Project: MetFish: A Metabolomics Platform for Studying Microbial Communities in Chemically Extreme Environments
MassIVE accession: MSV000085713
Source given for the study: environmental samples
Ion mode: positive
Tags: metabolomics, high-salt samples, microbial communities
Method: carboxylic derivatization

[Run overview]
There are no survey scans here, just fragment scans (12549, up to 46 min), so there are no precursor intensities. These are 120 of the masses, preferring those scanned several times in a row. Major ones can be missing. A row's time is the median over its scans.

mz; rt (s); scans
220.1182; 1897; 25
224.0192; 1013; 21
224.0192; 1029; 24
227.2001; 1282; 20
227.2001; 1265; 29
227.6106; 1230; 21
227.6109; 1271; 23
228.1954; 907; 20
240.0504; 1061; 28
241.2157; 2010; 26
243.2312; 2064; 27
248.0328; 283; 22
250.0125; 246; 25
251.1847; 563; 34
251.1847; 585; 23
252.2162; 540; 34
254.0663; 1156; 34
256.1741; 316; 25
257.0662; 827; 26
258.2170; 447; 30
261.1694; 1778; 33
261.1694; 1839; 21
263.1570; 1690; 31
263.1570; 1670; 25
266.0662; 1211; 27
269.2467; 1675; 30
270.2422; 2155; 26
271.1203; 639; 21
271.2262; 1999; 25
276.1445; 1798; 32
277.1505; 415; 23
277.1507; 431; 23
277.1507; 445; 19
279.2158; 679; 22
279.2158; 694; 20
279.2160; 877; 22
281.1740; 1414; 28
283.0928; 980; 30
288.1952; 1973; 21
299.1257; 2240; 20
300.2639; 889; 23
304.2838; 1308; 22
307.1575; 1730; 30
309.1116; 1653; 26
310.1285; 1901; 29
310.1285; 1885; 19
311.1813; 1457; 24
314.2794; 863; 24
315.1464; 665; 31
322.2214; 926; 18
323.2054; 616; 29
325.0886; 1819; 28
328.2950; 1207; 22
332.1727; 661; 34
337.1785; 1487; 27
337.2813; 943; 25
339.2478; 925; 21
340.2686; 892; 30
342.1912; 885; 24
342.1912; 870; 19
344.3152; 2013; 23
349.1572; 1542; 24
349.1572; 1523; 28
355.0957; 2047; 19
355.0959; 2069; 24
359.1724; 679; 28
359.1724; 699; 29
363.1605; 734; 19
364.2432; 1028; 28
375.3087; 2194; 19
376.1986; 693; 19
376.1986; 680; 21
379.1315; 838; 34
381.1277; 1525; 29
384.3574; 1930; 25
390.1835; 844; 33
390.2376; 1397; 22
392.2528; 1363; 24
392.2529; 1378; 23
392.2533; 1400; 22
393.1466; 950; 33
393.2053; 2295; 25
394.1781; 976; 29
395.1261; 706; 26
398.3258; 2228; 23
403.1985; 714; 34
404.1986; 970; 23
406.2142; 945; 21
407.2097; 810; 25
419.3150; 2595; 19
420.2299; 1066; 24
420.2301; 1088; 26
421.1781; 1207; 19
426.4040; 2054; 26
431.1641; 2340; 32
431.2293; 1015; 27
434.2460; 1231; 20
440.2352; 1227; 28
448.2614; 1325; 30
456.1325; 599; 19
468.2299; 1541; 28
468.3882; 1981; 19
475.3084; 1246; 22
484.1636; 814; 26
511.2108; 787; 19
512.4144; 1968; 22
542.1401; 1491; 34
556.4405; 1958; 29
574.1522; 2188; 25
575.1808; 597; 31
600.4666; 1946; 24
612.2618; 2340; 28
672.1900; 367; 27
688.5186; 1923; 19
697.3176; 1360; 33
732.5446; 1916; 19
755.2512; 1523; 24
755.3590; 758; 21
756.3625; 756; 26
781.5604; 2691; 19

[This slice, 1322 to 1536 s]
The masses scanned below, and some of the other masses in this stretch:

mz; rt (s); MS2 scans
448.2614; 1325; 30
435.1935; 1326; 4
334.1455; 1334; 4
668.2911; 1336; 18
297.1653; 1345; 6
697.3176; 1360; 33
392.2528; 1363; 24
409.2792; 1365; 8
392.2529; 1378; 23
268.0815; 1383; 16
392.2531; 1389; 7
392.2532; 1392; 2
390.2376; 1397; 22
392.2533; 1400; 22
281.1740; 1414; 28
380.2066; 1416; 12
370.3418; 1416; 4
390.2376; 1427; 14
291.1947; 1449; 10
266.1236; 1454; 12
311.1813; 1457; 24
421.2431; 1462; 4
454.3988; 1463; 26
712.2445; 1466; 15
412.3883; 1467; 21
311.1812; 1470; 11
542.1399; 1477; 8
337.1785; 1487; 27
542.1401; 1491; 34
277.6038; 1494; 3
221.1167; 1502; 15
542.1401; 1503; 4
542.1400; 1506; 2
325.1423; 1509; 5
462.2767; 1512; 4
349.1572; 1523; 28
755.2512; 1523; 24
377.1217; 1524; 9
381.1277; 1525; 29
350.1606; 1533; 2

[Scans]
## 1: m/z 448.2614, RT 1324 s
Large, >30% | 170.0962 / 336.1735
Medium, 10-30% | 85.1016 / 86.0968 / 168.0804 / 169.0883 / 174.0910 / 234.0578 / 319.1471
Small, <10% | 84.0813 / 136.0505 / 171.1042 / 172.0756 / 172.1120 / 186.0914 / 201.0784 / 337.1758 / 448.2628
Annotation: Likely formula C24H37N3O3S ([M+H]+, ion C24H38N3O3S+).
Chance of each structure for C24H37N3O3S [M+H]+:
  CCC(C)C(C)C(=O)NCCCCCNS(=O)(=O)c1cccc2c(N(C)C)cccc12 (in silico) 10%
  none of these 90%
Peak formulas, by exact mass:
  m/z 84.0813 C5H10N+
  m/z 85.1016 C6H13+
  m/z 86.0968 C5H12N+
  m/z 136.0505 C6H6N3O+
  m/z 169.0883 C12H11N+•
  m/z 170.0962 C12H12N+
  m/z 172.0756 C11H10NO+
  m/z 172.1120 C12H14N+
  m/z 174.0910 C11H12NO+
  m/z 186.0914 C12H12NO+
  m/z 319.1471 C17H23N2O2S+ (loss of C7H15NO)
  m/z 336.1735 C17H26N3O2S+ (loss of C7H12O)
  m/z 448.2628 C24H38N3O3S+ precursor

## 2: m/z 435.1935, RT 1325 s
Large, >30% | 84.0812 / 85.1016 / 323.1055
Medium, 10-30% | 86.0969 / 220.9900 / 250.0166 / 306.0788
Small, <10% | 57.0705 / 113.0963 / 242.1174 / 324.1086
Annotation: Low-mass fragments fit 113.0963 C7H13O+, 86.0969 C5H12N+, 85.1016 C6H13+, 84.0812 C5H10N+. Candidate ion formulas, none certain: C25H28ClN4O+, score 0.37.

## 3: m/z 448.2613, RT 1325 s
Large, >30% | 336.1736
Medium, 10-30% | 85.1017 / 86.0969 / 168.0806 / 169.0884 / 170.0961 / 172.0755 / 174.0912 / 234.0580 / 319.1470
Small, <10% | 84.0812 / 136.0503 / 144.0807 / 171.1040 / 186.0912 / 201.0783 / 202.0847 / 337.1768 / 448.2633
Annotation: Likely formula C24H37N3O3S ([M+H]+, ion C24H38N3O3S+).
Chance of each structure for C24H37N3O3S [M+H]+:
  CCC(C)C(C)C(=O)NCCCCCNS(=O)(=O)c1cccc2c(N(C)C)cccc12 (in silico) 10%
  none of these 90%
Peak formulas, by exact mass:
  m/z 84.0812 C5H10N+
  m/z 85.1017 C6H13+
  m/z 86.0969 C5H12N+
  m/z 136.0503 C6H6N3O+
  m/z 144.0807 C10H10N+
  m/z 169.0884 C12H11N+•
  m/z 170.0961 C12H12N+
  m/z 172.0755 C11H10NO+
  m/z 174.0912 C11H12NO+
  m/z 186.0912 C12H12NO+
  m/z 234.0580 C12H12NO2S+
  m/z 319.1470 C17H23N2O2S+ (loss of C7H15NO)
  m/z 336.1736 C17H26N3O2S+ (loss of C7H12O)
  m/z 448.2633 C24H38N3O3S+ precursor

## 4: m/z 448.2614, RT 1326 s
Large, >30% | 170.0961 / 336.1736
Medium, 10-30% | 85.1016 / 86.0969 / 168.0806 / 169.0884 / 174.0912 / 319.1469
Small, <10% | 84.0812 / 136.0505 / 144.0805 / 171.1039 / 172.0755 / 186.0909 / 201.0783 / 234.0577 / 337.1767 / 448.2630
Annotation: Likely formula C24H37N3O3S ([M+H]+, ion C24H38N3O3S+).
Chance of each structure for C24H37N3O3S [M+H]+:
  CCC(C)C(C)C(=O)NCCCCCNS(=O)(=O)c1cccc2c(N(C)C)cccc12 (in silico) 10%
  none of these 90%
Peak formulas, by exact mass:
  m/z 84.0812 C5H10N+
  m/z 85.1016 C6H13+
  m/z 86.0969 C5H12N+
  m/z 136.0505 C6H6N3O+
  m/z 144.0805 C10H10N+
  m/z 169.0884 C12H11N+•
  m/z 170.0961 C12H12N+
  m/z 172.0755 C11H10NO+
  m/z 174.0912 C11H12NO+
  m/z 186.0909 C12H12NO+
  m/z 319.1469 C17H23N2O2S+ (loss of C7H15NO)
  m/z 336.1736 C17H26N3O2S+ (loss of C7H12O)
  m/z 448.2630 C24H38N3O3S+ precursor

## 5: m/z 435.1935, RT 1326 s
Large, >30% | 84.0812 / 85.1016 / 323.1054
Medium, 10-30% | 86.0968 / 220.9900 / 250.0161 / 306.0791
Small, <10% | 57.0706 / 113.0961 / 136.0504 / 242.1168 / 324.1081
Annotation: Low-mass fragments fit 113.0961 C7H13O+, 86.0968 C5H12N+, 85.1016 C6H13+, 84.0812 C5H10N+, 57.0706 C4H9+.

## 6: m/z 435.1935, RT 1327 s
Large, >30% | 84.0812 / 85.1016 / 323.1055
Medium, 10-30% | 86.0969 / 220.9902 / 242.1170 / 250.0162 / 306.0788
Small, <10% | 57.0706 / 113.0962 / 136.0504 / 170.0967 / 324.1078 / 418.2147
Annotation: Low-mass fragments fit 113.0962 C7H13O+, 86.0969 C5H12N+, 85.1016 C6H13+, 84.0812 C5H10N+, 57.0706 C4H9+. Candidate ion formulas, none certain: C25H28ClN4O+, score 0.38.

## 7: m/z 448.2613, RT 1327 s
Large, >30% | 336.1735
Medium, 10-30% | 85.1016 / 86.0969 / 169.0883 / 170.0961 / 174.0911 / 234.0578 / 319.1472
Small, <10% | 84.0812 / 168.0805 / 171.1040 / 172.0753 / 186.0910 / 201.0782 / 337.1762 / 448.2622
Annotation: Likely formula C24H37N3O3S ([M+H]+, ion C24H38N3O3S+). Likely class: Naphthalenes.
Chance of each structure for C24H37N3O3S [M+H]+:
  CCC(C)C(C)C(=O)NCCCCCNS(=O)(=O)c1cccc2c(N(C)C)cccc12 (in silico) 10%
  none of these 90%
Peak formulas, by exact mass:
  m/z 84.0812 C5H10N+
  m/z 85.1016 C6H13+
  m/z 86.0969 C5H12N+
  m/z 169.0883 C12H11N+•
  m/z 170.0961 C12H12N+
  m/z 172.0753 C11H10NO+
  m/z 174.0911 C11H12NO+
  m/z 186.0910 C12H12NO+
  m/z 319.1472 C17H23N2O2S+ (loss of C7H15NO)
  m/z 336.1735 C17H26N3O2S+ (loss of C7H12O)
  m/z 448.2622 C24H38N3O3S+ precursor

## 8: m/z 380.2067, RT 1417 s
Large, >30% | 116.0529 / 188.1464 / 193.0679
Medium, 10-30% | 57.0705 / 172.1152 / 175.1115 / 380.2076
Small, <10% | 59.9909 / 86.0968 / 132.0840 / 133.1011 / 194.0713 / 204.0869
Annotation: Low-mass fragments fit 133.1011 C10H13+, 57.0705 C4H9+.

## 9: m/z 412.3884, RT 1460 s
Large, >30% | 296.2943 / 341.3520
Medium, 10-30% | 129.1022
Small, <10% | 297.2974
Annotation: Tentative composition C24H50N3O2+.
Peak formulas, by exact mass:
  m/z 129.1022 C6H13N2O+
  m/z 296.2943 C19H38NO+ (loss of C5H12N2O)
  m/z 341.3520 C21H45N2O+ (loss of C3H5NO)

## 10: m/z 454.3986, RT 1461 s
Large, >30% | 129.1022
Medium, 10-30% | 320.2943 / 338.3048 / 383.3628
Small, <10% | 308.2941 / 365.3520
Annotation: Candidate ion formulas, none certain: C26H52N3O3+, score 0.77. If right, neutral C26H51N3O3, [M+H]+. If C26H52N3O3+: peaks explained: 383.3628 C23H47N2O2+, 365.3520 C23H45N2O+, 338.3048 C21H40NO2+, 320.2943 C21H38NO+, 129.1022 C6H13N2O+.

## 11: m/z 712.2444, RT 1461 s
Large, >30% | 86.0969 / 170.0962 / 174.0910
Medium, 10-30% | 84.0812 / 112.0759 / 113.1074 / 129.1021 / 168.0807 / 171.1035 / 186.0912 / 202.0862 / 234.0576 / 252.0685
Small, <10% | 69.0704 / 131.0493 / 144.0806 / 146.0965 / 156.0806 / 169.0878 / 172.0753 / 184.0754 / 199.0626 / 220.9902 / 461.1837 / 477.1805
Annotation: Low-mass fragments fit 170.0962 C12H12N+, 146.0965 C10H12N+, 144.0806 C10H10N+, 113.1074 C6H13N2+, 112.0759 C6H10NO+, 86.0969 C5H12N+, 84.0812 C5H10N+, 69.0704 C5H9+.

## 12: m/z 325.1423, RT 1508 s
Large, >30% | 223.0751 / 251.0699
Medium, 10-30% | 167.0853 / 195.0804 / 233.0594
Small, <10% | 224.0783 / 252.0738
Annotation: Likely formula C20H20O4 ([M+H]+, ion C20H21O4+).
Peak formulas, by exact mass:
  m/z 167.0853 C13H11+ (loss of C7H10O4)
  m/z 195.0804 C14H11O+ (loss of C6H10O3)
  m/z 223.0751 C15H11O2+ (loss of C5H10O2)
  m/z 251.0699 C16H11O3+ (loss of C4H10O)

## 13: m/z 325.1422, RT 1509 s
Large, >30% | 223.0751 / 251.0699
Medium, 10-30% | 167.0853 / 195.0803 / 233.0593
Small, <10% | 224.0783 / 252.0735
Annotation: Likely formula C20H20O4 ([M+H]+, ion C20H21O4+).
Chance of each structure for C20H20O4 [M+H]+:
  diethyl (E)-2,3-diphenylbut-2-enedioate, CCOC(=O)C(=C(C(=O)OCC)c1ccccc1)c1ccccc1 18%
  none of these 82%
Peak formulas, by exact mass:
  m/z 167.0853 C13H11+ (loss of C7H10O4)
  m/z 195.0803 C14H11O+ (loss of C6H10O3)
  m/z 223.0751 C15H11O2+ (loss of C5H10O2)
  m/z 251.0699 C16H11O3+ (loss of C4H10O)

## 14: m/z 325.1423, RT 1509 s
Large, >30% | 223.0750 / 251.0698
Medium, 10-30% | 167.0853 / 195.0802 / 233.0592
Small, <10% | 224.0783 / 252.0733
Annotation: Likely formula C20H20O4 ([M+H]+, ion C20H21O4+).
Chance of each structure for C20H20O4 [M+H]+:
  diethyl (E)-2,3-diphenylbut-2-enedioate, CCOC(=O)C(=C(C(=O)OCC)c1ccccc1)c1ccccc1 18%
  none of these 82%
Peak formulas, by exact mass:
  m/z 167.0853 C13H11+ (loss of C7H10O4)
  m/z 195.0802 C14H11O+ (loss of C6H10O3)
  m/z 223.0750 C15H11O2+ (loss of C5H10O2)
  m/z 251.0698 C16H11O3+ (loss of C4H10O)

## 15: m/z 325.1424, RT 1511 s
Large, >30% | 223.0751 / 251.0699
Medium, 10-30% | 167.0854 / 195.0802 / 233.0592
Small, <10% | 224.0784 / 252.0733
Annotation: Likely formula C20H20O4 ([M+H]+, ion C20H21O4+).
Peak formulas, by exact mass:
  m/z 167.0854 C13H11+ (loss of C7H10O4)
  m/z 195.0802 C14H11O+ (loss of C6H10O3)
  m/z 223.0751 C15H11O2+ (loss of C5H10O2)
  m/z 251.0699 C16H11O3+ (loss of C4H10O)

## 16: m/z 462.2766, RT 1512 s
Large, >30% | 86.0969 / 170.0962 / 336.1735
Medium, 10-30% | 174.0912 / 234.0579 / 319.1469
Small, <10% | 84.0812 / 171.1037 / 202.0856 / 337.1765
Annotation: Likely formula C25H39N3O3S ([M+H]+, ion C25H40N3O3S+). Likely class: Naphthalenes.
Chance of each structure for C25H39N3O3S [M+H]+:
  CCCCCCCC(=O)NCCCCCNS(=O)(=O)c1cccc2c(N(C)C)cccc12 (in silico) 15%
  none of these 85%
Peak formulas, by exact mass:
  m/z 84.0812 C5H10N+
  m/z 86.0969 C5H12N+
  m/z 170.0962 C12H12N+
  m/z 174.0912 C11H12NO+
  m/z 234.0579 C12H12NO2S+
  m/z 319.1469 C17H23N2O2S+ (loss of C8H17NO)
  m/z 336.1735 C17H26N3O2S+ (loss of C8H14O)

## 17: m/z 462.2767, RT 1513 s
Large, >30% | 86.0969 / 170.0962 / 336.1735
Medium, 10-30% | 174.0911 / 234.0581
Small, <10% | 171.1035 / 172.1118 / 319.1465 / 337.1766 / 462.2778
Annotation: Likely formula C25H39N3O3S ([M+H]+, ion C25H40N3O3S+).
Chance of each structure for C25H39N3O3S [M+H]+:
  CCCCCCCC(=O)NCCCCCNS(=O)(=O)c1cccc2c(N(C)C)cccc12 (in silico) 15%
  none of these 85%
Peak formulas, by exact mass:
  m/z 86.0969 C5H12N+
  m/z 170.0962 C12H12N+
  m/z 172.1118 C12H14N+
  m/z 174.0911 C11H12NO+
  m/z 234.0581 C12H12NO2S+
  m/z 336.1735 C17H26N3O2S+ (loss of C8H14O)
  m/z 462.2778 C25H40N3O3S+ precursor

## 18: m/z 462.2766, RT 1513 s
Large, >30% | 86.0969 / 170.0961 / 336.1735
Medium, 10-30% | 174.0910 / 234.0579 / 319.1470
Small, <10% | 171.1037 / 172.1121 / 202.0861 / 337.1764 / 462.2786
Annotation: Likely formula C25H39N3O3S ([M+H]+, ion C25H40N3O3S+).
Chance of each structure for C25H39N3O3S [M+H]+:
  CCCCCCCC(=O)NCCCCCNS(=O)(=O)c1cccc2c(N(C)C)cccc12 (in silico) 15%
  none of these 85%
Peak formulas, by exact mass:
  m/z 86.0969 C5H12N+
  m/z 170.0961 C12H12N+
  m/z 172.1121 C12H14N+
  m/z 174.0910 C11H12NO+
  m/z 202.0861 C12H12NO2+
  m/z 234.0579 C12H12NO2S+
  m/z 319.1470 C17H23N2O2S+ (loss of C8H17NO)
  m/z 336.1735 C17H26N3O2S+ (loss of C8H14O)
  m/z 462.2786 C25H40N3O3S+ precursor

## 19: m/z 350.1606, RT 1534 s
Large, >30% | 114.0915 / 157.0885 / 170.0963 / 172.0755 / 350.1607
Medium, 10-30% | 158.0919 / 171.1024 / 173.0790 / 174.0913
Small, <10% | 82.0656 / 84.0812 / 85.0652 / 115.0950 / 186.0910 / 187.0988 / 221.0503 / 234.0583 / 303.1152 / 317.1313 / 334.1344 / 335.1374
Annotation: Likely formula C18H24N2O3S ([M+H]+, ion C18H25N2O3S+). The selected precursor is its M+1 isotope peak.

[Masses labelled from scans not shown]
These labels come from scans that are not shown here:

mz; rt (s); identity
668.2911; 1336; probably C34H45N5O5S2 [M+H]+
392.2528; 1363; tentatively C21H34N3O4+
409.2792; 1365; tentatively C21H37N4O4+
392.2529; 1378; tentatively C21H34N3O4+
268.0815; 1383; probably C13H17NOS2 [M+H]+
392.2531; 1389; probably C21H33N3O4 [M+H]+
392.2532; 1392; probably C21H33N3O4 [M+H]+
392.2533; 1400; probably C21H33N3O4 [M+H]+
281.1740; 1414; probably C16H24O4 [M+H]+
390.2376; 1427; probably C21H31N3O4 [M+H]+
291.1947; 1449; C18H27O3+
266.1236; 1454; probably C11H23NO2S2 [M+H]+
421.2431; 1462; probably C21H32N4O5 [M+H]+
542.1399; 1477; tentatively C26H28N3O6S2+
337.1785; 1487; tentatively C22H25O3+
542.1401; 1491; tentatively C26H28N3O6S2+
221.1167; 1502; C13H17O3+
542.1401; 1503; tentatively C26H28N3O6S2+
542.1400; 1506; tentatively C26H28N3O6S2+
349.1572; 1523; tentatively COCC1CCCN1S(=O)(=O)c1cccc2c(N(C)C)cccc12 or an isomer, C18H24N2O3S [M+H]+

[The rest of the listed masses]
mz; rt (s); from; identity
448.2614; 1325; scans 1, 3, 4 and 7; probably C24H37N3O3S [M+H]+
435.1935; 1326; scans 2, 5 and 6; not assigned
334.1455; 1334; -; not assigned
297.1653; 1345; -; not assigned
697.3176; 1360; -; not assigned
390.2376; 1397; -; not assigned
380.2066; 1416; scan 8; not assigned
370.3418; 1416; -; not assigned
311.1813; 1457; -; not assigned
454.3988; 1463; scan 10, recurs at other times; not assigned (perhaps background, or a peak's tail)
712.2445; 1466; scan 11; not assigned
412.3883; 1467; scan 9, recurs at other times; tentatively C24H50N3O2+ (perhaps background, or a peak's tail)
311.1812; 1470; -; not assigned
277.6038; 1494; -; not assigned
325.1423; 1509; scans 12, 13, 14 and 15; probably C20H20O4 [M+H]+
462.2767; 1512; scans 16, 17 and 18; probably C25H39N3O3S [M+H]+
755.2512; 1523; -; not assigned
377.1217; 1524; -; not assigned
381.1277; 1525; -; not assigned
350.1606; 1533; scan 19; perhaps an isotope peak of C18H25N2O3S+